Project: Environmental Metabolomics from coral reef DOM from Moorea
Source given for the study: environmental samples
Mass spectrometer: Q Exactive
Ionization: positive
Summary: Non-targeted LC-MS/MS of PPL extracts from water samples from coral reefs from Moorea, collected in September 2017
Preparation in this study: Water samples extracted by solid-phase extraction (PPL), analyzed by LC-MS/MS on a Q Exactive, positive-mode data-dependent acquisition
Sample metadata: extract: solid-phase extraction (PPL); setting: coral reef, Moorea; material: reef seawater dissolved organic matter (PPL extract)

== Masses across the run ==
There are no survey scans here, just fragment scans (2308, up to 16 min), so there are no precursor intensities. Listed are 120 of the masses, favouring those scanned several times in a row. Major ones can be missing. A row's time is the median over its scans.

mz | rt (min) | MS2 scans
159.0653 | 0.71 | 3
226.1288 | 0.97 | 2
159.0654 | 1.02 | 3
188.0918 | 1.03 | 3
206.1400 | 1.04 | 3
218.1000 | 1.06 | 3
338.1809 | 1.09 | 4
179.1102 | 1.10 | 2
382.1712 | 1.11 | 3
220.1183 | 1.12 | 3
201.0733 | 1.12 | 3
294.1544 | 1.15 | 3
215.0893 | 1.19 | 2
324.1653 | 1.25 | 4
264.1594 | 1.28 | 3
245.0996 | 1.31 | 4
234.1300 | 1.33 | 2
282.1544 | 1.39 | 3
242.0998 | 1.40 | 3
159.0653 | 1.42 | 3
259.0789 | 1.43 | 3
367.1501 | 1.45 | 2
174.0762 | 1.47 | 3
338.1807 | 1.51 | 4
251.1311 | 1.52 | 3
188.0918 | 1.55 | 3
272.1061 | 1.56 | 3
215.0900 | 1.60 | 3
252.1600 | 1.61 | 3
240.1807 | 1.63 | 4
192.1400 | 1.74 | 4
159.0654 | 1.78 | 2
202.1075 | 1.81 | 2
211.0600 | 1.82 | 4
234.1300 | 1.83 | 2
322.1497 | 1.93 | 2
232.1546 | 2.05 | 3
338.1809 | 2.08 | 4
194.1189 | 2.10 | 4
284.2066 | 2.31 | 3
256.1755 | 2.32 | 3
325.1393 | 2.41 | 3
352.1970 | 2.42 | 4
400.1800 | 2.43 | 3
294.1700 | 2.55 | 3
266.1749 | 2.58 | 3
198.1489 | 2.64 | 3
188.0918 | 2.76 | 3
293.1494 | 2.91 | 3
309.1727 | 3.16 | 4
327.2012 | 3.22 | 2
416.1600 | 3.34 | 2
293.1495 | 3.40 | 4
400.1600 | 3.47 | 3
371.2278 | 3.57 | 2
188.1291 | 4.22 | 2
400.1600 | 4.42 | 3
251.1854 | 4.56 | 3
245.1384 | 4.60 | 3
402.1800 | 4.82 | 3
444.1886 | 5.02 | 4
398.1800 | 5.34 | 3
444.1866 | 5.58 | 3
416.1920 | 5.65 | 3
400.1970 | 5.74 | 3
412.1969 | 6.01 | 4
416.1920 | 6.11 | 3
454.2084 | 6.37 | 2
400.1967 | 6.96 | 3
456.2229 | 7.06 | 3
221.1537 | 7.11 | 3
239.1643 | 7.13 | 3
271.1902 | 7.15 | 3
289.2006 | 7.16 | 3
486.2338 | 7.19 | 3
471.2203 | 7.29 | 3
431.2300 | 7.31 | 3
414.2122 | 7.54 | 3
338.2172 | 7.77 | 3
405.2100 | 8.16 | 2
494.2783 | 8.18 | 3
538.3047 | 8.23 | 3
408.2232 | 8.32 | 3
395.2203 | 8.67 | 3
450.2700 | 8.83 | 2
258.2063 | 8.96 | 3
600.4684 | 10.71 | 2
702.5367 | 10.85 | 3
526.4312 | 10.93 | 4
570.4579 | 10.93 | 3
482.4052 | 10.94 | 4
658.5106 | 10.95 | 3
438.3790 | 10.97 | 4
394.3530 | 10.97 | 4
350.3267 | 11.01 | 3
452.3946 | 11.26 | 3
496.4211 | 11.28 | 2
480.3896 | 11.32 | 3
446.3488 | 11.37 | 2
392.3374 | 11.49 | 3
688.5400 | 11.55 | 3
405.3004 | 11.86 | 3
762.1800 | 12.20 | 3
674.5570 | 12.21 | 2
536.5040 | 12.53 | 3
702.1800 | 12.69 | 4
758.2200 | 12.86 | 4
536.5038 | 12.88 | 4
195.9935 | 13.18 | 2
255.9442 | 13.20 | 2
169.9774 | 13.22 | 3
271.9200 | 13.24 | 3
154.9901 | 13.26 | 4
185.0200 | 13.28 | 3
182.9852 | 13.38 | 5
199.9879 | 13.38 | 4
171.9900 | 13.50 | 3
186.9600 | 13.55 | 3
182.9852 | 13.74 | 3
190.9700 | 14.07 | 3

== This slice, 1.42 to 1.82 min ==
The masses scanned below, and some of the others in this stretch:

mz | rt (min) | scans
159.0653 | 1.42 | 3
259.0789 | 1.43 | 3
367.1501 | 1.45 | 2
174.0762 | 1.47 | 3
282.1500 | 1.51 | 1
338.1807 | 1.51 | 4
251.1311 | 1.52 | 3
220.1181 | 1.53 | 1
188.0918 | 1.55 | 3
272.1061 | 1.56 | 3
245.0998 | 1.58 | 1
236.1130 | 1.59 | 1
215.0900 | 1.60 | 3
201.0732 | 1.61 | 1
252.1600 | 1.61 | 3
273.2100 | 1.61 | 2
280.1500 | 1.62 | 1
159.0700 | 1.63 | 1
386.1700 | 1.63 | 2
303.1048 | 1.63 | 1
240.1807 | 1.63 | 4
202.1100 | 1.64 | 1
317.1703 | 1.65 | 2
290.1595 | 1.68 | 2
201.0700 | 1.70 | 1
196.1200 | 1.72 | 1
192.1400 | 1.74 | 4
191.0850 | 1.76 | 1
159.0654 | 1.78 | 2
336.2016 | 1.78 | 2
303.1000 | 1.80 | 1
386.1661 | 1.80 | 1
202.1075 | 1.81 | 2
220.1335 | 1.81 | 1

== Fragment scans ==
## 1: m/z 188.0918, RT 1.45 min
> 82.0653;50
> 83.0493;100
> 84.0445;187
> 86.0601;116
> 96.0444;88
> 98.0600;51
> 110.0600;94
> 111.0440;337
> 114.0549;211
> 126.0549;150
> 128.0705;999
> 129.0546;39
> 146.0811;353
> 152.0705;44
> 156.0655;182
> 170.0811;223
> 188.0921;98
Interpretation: Ion formula C8H14NO4+; adduct and structure open. Class: Organooxygen compounds.
Peak formulas, by exact mass:
188.0921 C8H14NO4+ precursor
170.0811 C8H12NO3+ (loss of H2O)
156.0655 C7H10NO3+ (loss of CH4O)
152.0705 C8H10NO2+ (loss of 2 H2O)
146.0811 C6H12NO3+ (loss of C2H2O)
128.0705 C6H10NO2+ (loss of C2H4O2)
126.0549 C6H8NO2+ (loss of C2H6O2)
114.0549 C5H8NO2+ (loss of C3H6O2)
111.0440 C6H7O2+ (loss of C2H7NO2)
110.0600 C6H8NO+ (loss of C2H6O3)
98.0600 C5H8NO+ (loss of C3H6O3)
96.0444 C5H6NO+ (loss of C3H8O3)
86.0601 C4H8NO+
84.0445 C4H6NO+
83.0493 C5H7O+
82.0653 C5H8N+

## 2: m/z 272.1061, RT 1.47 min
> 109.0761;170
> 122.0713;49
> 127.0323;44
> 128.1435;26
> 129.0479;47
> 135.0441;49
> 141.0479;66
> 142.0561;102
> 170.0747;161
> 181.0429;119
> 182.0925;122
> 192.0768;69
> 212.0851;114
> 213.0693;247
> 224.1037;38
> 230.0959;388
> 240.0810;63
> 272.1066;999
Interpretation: C11H18N3O3S+; most likely C11H17N3O3S as [M+H]+. No structure assigned. Class: Carboxylic acids and derivatives.
Possible structures for C11H17N3O3S [M+H]+ (probability):
COC(=O)C(Cc1c(SC)ncn1C)NC(C)=O (in silico) (0.11)
not listed (0.89)
Peak formulas, by exact mass:
272.1066 C11H18N3O3S+ precursor
240.0810 C10H14N3O2S+ (loss of CH4O)
230.0959 C9H16N3O2S+ (loss of C2H2O)
224.1037 C10H14N3O3+ (loss of CH4S)
213.0693 C9H13N2O2S+ (loss of C2H5NO)
212.0851 C9H14N3OS+ (loss of C2H4O2)
192.0768 C9H10N3O2+
182.0925 C8H12N3O2+ (loss of C3H6OS)
181.0429 C8H9N2OS+ (loss of C3H9NO2)
170.0747 C7H12N3S+
141.0479 C6H9N2S+
135.0441 C8H7O2+
129.0479 C5H9N2S+
128.1435 C8H18N+
127.0323 C5H7N2S+
122.0713 C6H8N3+
109.0761 C6H9N2+

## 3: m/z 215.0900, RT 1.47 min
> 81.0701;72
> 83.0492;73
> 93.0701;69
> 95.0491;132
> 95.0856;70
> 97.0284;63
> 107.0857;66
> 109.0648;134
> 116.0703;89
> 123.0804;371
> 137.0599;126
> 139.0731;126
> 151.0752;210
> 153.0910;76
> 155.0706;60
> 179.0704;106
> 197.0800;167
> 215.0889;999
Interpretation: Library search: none. Formula: undetermined. Precursor loses H2O to 197.0800, CH2O2 + H2O to 151.0752. Small ions: 155.0706 C8H11O3+, 123.0804 C8H11O+, 109.0648 C7H9O+, 107.0857 C8H11+, 97.0284 C5H5O2+, 95.0856 C7H11+, 95.0491 C6H7O+, 93.0701 C7H9+, 83.0492 C5H7O+, 81.0701 C6H9+.

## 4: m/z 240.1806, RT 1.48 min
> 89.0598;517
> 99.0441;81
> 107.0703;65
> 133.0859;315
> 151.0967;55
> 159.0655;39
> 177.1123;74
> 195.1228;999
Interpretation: Likely 3,6,9,12-Tetraoxatetradecan-1-ol, CCOCCOCCOCCOCCO (C10H22O5, [M+NH4]+). Class: Organooxygen compounds.
Possible structures for C10H22O5 [M+NH4]+ (probability):
3,6,9,12-Tetraoxatetradecan-1-ol, CCOCCOCCOCCOCCO (0.72)
not listed (0.28)
Peak formulas, by exact mass:
195.1228 C8H19O5+ (loss of C2H7N)
177.1123 C8H17O4+
151.0967 C6H15O4+ (loss of C4H11NO)
107.0703 C4H11O3+
99.0441 C5H7O2+
89.0598 C4H9O2+

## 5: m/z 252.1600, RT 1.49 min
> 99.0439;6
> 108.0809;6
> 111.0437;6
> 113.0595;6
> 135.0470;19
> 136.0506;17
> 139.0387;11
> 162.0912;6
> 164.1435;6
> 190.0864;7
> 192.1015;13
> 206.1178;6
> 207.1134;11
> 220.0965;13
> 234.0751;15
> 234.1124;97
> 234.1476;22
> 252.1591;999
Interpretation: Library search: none. Formula: undetermined. Small ions: 164.1435 C11H18N+, 113.0595 C6H9O2+, 108.0809 C7H10N+, 99.0439 C5H7O2+.

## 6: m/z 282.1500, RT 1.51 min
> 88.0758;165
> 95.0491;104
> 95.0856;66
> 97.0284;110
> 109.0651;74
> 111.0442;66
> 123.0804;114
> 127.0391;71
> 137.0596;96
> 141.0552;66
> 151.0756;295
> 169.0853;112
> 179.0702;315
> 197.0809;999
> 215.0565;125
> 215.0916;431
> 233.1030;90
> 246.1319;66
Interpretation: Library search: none. Formula: undetermined. Small ions: 123.0804 C8H11O+, 111.0442 C6H7O2+, 109.0651 C7H9O+, 97.0284 C5H5O2+, 95.0856 C7H11+, 95.0491 C6H7O+, 88.0758 C4H10NO+.

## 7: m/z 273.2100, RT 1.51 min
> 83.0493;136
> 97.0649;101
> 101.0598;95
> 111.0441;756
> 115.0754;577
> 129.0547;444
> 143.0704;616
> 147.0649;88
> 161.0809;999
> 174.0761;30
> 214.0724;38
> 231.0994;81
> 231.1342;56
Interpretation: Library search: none. Formula: undetermined.

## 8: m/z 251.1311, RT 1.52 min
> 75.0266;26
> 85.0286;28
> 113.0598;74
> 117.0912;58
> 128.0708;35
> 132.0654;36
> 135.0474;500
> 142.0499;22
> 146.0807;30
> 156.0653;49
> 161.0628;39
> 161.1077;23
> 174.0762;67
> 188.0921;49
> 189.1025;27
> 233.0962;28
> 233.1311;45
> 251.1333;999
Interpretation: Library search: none. Candidate ion formulas, none certain: C11H23O4S+ 0.23. Small ions: 117.0912 C6H13O2+.

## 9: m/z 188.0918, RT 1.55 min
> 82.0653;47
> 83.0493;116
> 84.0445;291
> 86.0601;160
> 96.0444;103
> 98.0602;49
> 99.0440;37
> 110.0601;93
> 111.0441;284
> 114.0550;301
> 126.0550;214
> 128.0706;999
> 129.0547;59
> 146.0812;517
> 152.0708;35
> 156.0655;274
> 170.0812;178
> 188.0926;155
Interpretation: Ion formula C8H14NO4+; adduct and structure open. Class: Organooxygen compounds. Possibly formed in the source.
Peak formulas, by exact mass:
188.0926 C8H14NO4+ precursor
170.0812 C8H12NO3+ (loss of H2O)
156.0655 C7H10NO3+ (loss of CH4O)
146.0812 C6H12NO3+ (loss of C2H2O)
129.0547 C6H9O3+ (loss of C2H5NO)
128.0706 C6H10NO2+ (loss of C2H4O2)
126.0550 C6H8NO2+ (loss of C2H6O2)
114.0550 C5H8NO2+ (loss of C3H6O2)
111.0441 C6H7O2+ (loss of C2H7NO2)
110.0601 C6H8NO+ (loss of C2H6O3)
98.0602 C5H8NO+ (loss of C3H6O3)
96.0444 C5H6NO+ (loss of C3H8O3)
86.0601 C4H8NO+
84.0445 C4H6NO+
83.0493 C5H7O+
82.0653 C5H8N+

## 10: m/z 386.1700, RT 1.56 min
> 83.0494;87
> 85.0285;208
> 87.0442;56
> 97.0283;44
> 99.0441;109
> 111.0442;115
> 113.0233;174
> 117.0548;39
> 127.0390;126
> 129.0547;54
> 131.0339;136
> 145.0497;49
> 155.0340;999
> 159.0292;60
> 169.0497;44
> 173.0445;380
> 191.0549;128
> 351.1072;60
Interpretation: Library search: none. Formula: undetermined. Small ions: 159.0292 C6H7O5+, 155.0340 C7H7O4+, 129.0547 C6H9O3+, 127.0390 C6H7O3+, 113.0233 C5H5O3+, 111.0442 C6H7O2+, 99.0441 C5H7O2+, 87.0442 C4H7O2+, 85.0285 C4H5O2+, 83.0494 C5H7O+.

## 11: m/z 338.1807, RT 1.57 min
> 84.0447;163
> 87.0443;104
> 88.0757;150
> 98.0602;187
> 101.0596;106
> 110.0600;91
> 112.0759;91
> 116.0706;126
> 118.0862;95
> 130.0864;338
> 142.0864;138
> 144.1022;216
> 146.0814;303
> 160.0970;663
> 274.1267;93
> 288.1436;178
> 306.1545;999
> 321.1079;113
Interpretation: C14H28NO8+; most likely C14H27NO8 as [M+H]+. No structure assigned. Class: Organooxygen compounds.
Peak formulas, by exact mass:
306.1545 C13H24NO7+ (loss of CH4O)
288.1436 C13H22NO6+
160.0970 C7H14NO3+
146.0814 C6H12NO3+
144.1022 C7H14NO2+
142.0864 C7H12NO2+
130.0864 C6H12NO2+
118.0862 C5H12NO2+
116.0706 C5H10NO2+
112.0759 C6H10NO+
110.0600 C6H8NO+
101.0596 C5H9O2+
98.0602 C5H8NO+
88.0757 C4H10NO+
87.0443 C4H7O2+
84.0447 C4H6NO+

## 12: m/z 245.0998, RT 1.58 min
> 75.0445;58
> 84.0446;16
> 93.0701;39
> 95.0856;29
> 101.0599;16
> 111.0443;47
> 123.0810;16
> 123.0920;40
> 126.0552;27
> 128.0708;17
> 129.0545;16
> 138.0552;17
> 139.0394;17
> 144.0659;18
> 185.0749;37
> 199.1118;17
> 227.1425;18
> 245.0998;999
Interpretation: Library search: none. Formula: undetermined. Small ions: 138.0552 C7H8NO2+, 128.0708 C6H10NO2+, 126.0552 C6H8NO2+, 123.0920 C7H11N2+, 101.0599 C5H9O2+, 95.0856 C7H11+, 93.0701 C7H9+, 84.0446 C4H6NO+, 75.0445 C3H7O2+.

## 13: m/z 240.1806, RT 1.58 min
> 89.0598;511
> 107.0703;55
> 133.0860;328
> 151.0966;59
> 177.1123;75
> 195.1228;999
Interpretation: Likely 3,6,9,12-Tetraoxatetradecan-1-ol, CCOCCOCCOCCOCCO (C10H22O5, [M+NH4]+). Class: Organooxygen compounds.
Possible structures for C10H22O5 [M+NH4]+ (probability):
3,6,9,12-Tetraoxatetradecan-1-ol, CCOCCOCCOCCOCCO (0.73)
not listed (0.27)
Peak formulas, by exact mass:
195.1228 C8H19O5+ (loss of C2H7N)
177.1123 C8H17O4+
151.0966 C6H15O4+ (loss of C4H11NO)
107.0703 C4H11O3+
89.0598 C4H9O2+

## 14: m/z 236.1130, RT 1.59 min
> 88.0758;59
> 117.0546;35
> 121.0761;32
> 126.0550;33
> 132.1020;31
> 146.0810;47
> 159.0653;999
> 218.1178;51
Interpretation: Likely triacetin, CC(=O)OCC(COC(C)=O)OC(C)=O (C9H14O6, [M+NH4]+).
Possible structures for C9H14O6 [M+NH4]+ (probability):
triacetin, CC(=O)OCC(COC(C)=O)OC(C)=O (0.79)
1,1-diacetyloxypropan-2-yl acetate, CC(=O)OC(C)C(OC(C)=O)OC(C)=O (0.04)
not listed (0.17)
Peak formulas, by exact mass:
159.0653 C7H11O4+ (loss of C2H7NO2)

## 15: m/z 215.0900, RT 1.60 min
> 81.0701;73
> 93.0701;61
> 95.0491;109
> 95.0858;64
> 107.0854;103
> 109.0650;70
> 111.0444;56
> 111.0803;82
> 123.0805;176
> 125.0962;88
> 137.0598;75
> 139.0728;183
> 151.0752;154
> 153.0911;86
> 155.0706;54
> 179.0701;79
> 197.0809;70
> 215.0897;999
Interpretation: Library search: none. Formula: undetermined. Precursor loses 2 H2O to 179.0701, CH2O2 + H2O to 151.0752. Small ions: 155.0706 C8H11O3+, 125.0962 C8H13O+, 123.0805 C8H11O+, 111.0803 C7H11O+, 111.0444 C6H7O2+, 109.0650 C7H9O+, 107.0854 C8H11+, 95.0858 C7H11+, 95.0491 C6H7O+, 93.0701 C7H9+, 81.0701 C6H9+.

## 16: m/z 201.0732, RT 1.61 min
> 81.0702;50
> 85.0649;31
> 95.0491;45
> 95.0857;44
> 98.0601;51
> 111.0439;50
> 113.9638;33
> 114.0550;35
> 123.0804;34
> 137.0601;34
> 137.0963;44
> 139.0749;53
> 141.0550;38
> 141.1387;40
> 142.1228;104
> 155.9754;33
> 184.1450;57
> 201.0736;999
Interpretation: Best ion formula, uncertain: C7H14NaO5+. This scan alone may not settle the call.

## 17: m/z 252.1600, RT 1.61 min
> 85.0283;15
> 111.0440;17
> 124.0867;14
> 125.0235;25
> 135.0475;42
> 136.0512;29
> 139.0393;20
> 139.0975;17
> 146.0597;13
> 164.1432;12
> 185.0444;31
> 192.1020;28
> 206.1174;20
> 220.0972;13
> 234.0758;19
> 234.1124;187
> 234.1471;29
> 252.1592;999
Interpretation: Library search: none. Formula: undetermined. Precursor loses C2H6O to 206.1174. Small ions: 164.1432 C11H18N+, 139.0393 C7H7O3+, 125.0235 C6H5O3+, 111.0440 C6H7O2+, 85.0283 C4H5O2+.

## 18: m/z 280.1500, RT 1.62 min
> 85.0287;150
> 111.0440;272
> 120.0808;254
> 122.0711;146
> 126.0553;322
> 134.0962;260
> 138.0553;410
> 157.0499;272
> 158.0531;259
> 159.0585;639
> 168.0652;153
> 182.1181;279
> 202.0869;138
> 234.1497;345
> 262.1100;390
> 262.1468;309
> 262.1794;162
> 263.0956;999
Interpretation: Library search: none. Formula: undetermined. Small ions: 111.0440 C6H7O2+, 85.0287 C4H5O2+.

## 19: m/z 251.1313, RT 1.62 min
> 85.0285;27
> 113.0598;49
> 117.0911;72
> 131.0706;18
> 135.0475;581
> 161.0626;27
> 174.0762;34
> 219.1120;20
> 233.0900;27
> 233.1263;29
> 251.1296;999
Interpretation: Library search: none. Candidate ion formulas, none certain: C11H23O4S+ 0.67. The first would be C11H22O4S as [M+H]+. Assuming C11H23O4S+: assigned product ions: 161.0626 C7H13O2S+, 135.0475 C5H11O2S+, 117.0911 C6H13O2+, 113.0598 C6H9O2+, 85.0285 C4H5O2+.

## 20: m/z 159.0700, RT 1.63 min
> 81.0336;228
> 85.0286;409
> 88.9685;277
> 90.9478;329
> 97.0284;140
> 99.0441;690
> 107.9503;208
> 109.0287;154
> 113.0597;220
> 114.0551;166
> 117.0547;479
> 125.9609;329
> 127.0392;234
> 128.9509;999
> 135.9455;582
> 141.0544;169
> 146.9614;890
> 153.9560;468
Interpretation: Reads as inorganic or metal-containing ion. This scan alone may not settle the call.

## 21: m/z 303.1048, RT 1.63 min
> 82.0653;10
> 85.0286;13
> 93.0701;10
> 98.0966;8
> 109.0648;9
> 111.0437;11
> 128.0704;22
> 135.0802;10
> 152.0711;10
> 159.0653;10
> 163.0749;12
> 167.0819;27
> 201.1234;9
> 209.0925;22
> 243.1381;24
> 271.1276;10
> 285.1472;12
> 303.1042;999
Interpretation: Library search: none. Formula: undetermined. Small ions: 167.0819 C8H11N2O2+, 159.0653 C7H11O4+, 128.0704 C6H10NO2+, 109.0648 C7H9O+, 98.0966 C6H12N+, 93.0701 C7H9+, 85.0286 C4H5O2+, 82.0653 C5H8N+.

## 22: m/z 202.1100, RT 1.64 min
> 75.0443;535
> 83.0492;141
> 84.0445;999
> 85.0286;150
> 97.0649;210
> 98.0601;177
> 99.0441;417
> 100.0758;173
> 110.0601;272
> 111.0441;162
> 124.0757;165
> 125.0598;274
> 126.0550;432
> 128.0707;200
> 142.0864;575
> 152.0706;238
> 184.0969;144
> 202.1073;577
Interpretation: Ion formula C9H16NO4+; adduct and structure open.
Peak formulas, by exact mass:
202.1073 C9H16NO4+ precursor
184.0969 C9H14NO3+ (loss of H2O)
152.0706 C8H10NO2+
142.0864 C7H12NO2+ (loss of C2H4O2)
128.0707 C6H10NO2+ (loss of C3H6O2)
126.0550 C6H8NO2+ (loss of C3H8O2)
125.0598 C7H9O2+ (loss of C2H7NO2)
124.0757 C7H10NO+ (loss of C2H6O3)
111.0441 C6H7O2+ (loss of C3H9NO2)
110.0601 C6H8NO+ (loss of C3H8O3)
100.0758 C5H10NO+
99.0441 C5H7O2+
98.0601 C5H8NO+
97.0649 C6H9O+
85.0286 C4H5O2+
84.0445 C4H6NO+
83.0492 C5H7O+
75.0443 C3H7O2+

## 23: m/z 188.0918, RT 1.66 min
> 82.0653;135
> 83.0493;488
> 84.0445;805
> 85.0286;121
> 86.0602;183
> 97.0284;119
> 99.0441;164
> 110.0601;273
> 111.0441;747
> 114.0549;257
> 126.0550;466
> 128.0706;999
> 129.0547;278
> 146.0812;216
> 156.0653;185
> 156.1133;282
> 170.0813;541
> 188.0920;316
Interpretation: Ion formula C8H14NO4+; adduct and structure open. Class: Organooxygen compounds.
Peak formulas, by exact mass:
188.0920 C8H14NO4+ precursor
170.0813 C8H12NO3+ (loss of H2O)
156.0653 C7H10NO3+ (loss of CH4O)
146.0812 C6H12NO3+ (loss of C2H2O)
129.0547 C6H9O3+ (loss of C2H5NO)
128.0706 C6H10NO2+ (loss of C2H4O2)
126.0550 C6H8NO2+ (loss of C2H6O2)
114.0549 C5H8NO2+ (loss of C3H6O2)
111.0441 C6H7O2+ (loss of C2H7NO2)
110.0601 C6H8NO+ (loss of C2H6O3)
99.0441 C5H7O2+ (loss of C3H7NO2)
97.0284 C5H5O2+ (loss of C3H9NO2)
86.0602 C4H8NO+
85.0286 C4H5O2+
84.0445 C4H6NO+
83.0493 C5H7O+
82.0653 C5H8N+

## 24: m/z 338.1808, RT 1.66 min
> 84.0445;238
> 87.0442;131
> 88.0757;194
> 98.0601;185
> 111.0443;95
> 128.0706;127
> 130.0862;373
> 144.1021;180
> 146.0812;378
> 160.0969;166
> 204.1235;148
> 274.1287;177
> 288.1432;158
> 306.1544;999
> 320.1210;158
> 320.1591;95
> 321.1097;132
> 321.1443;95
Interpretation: C14H28NO8+; most likely C14H27NO8 as [M+H]+. No structure assigned.
Peak formulas, by exact mass:
306.1544 C13H24NO7+ (loss of CH4O)
288.1432 C13H22NO6+
274.1287 C12H20NO6+
204.1235 C9H18NO4+
160.0969 C7H14NO3+
146.0812 C6H12NO3+
144.1021 C7H14NO2+
130.0862 C6H12NO2+
128.0706 C6H10NO2+
111.0443 C6H7O2+
98.0601 C5H8NO+
88.0757 C4H10NO+
87.0442 C4H7O2+
84.0445 C4H6NO+

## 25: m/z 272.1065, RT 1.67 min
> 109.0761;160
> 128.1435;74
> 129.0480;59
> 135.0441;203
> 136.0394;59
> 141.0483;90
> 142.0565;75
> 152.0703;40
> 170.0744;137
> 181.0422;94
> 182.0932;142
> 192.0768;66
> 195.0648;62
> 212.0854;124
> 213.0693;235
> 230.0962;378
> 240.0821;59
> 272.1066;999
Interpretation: C11H18N3O3S+; most likely C11H17N3O3S as [M+H]+. No structure assigned. Class: Carboxylic acids and derivatives.
Possible structures for C11H17N3O3S [M+H]+ (probability):
COC(=O)C(Cc1c(SC)ncn1C)NC(C)=O (in silico) (0.11)
not listed (0.89)
Peak formulas, by exact mass:
272.1066 C11H18N3O3S+ precursor
230.0962 C9H16N3O2S+ (loss of C2H2O)
213.0693 C9H13N2O2S+ (loss of C2H5NO)
212.0854 C9H14N3OS+ (loss of C2H4O2)
195.0648 C8H9N3O3+•
192.0768 C9H10N3O2+
182.0932 C8H12N3O2+ (loss of C3H6OS)
181.0422 C8H9N2OS+ (loss of C3H9NO2)
170.0744 C7H12N3S+
152.0703 C8H10NO2+
141.0483 C6H9N2S+
136.0394 C7H6NO2+
135.0441 C8H7O2+
129.0480 C5H9N2S+
128.1435 C8H18N+
109.0761 C6H9N2+

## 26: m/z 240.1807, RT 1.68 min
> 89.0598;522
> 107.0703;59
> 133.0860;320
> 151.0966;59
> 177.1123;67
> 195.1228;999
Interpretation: Likely 3,6,9,12-Tetraoxatetradecan-1-ol, CCOCCOCCOCCOCCO (C10H22O5, [M+NH4]+). Class: Organooxygen compounds.
Possible structures for C10H22O5 [M+NH4]+ (probability):
3,6,9,12-Tetraoxatetradecan-1-ol, CCOCCOCCOCCOCCO (0.73)
not listed (0.27)
Peak formulas, by exact mass:
195.1228 C8H19O5+ (loss of C2H7N)
177.1123 C8H17O4+
151.0966 C6H15O4+ (loss of C4H11NO)
107.0703 C4H11O3+
89.0598 C4H9O2+

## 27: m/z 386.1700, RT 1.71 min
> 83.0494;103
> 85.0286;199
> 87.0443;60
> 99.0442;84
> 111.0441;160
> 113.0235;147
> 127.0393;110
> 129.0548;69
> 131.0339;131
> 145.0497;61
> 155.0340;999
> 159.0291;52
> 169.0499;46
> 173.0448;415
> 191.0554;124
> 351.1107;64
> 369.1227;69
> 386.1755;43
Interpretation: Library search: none. Formula: undetermined. Small ions: 173.0448 C7H9O5+, 159.0291 C6H7O5+, 155.0340 C7H7O4+, 145.0497 C6H9O4+, 129.0548 C6H9O3+, 127.0393 C6H7O3+, 113.0235 C5H5O3+, 111.0441 C6H7O2+, 99.0442 C5H7O2+, 87.0443 C4H7O2+, 85.0286 C4H5O2+, 83.0494 C5H7O+.

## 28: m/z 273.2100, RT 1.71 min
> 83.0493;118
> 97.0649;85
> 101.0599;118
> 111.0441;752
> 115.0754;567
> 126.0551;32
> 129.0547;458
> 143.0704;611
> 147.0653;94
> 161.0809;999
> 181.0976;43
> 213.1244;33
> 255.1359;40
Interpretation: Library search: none. Formula: undetermined.

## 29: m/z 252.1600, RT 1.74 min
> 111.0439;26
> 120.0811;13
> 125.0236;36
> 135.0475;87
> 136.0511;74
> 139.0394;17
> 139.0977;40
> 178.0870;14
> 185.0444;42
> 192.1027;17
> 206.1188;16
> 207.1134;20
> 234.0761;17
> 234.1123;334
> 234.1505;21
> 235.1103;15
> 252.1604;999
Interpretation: Best ion formula, uncertain: C14H22NO3+. This ion alone may not settle the call.

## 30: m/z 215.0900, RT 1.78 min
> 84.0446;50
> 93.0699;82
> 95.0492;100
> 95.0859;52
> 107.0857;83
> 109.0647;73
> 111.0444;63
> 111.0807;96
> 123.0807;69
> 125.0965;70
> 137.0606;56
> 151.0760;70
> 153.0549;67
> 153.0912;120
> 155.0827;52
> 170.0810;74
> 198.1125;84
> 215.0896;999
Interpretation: C8H16NaO5+; most likely C8H16O5 as [M+Na]+. No structure assigned.
Peak formulas, by exact mass:
215.0896 C8H16NaO5+ precursor
137.0606 C8H9O2+
123.0807 C8H11O+
111.0807 C7H11O+
111.0444 C6H7O2+
109.0647 C7H9O+
107.0857 C8H11+
95.0859 C7H11+
95.0492 C6H7O+
93.0699 C7H9+

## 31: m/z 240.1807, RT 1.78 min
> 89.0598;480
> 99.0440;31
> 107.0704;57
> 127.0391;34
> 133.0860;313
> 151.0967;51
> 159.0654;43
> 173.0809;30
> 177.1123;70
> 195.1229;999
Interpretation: Likely 3,6,9,12-Tetraoxatetradecan-1-ol, CCOCCOCCOCCOCCO (C10H22O5, [M+NH4]+). Class: Organooxygen compounds.
Possible structures for C10H22O5 [M+NH4]+ (probability):
3,6,9,12-Tetraoxatetradecan-1-ol, CCOCCOCCOCCOCCO (0.72)
not listed (0.28)
Peak formulas, by exact mass:
195.1229 C8H19O5+ (loss of C2H7N)
177.1123 C8H17O4+
151.0967 C6H15O4+ (loss of C4H11NO)
107.0704 C4H11O3+
89.0598 C4H9O2+

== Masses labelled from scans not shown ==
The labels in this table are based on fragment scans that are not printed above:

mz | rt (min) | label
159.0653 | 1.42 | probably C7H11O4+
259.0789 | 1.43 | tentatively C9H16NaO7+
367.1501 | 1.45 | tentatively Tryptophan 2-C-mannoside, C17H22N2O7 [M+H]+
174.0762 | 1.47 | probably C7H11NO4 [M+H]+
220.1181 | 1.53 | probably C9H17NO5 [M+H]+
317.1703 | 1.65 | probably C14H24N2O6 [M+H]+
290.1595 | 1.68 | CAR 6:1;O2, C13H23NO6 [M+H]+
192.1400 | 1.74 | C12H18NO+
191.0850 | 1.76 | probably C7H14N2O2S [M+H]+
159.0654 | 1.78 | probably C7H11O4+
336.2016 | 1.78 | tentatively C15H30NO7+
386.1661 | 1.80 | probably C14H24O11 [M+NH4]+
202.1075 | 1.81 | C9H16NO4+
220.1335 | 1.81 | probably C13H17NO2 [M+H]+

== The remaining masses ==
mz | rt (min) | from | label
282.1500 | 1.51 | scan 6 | unknown
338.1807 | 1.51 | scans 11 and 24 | probably C14H27NO8 [M+H]+
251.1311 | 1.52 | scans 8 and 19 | unknown
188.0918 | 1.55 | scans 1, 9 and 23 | C8H14NO4+
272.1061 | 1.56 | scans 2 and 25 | probably C11H17N3O3S [M+H]+
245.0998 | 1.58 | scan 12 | unknown
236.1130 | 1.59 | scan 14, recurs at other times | likely triacetin, C9H14O6 [M+NH4]+ (perhaps background, or a peak's tail)
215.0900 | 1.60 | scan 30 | probably C8H16O5 [M+Na]+
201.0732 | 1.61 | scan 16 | tentatively C7H14NaO5+
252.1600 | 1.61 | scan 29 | tentatively C14H22NO3+
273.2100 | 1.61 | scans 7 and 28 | unknown
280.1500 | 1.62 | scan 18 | unknown
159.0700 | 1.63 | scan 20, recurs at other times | probably an inorganic or metal-containing ion (perhaps background, or a peak's tail)
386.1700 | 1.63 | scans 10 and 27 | unknown
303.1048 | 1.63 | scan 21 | unknown
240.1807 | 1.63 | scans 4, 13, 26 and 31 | likely 3,6,9,12-Tetraoxatetradecan-1-ol, C10H22O5 [M+NH4]+, usually a lab contaminant
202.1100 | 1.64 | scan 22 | C9H16NO4+
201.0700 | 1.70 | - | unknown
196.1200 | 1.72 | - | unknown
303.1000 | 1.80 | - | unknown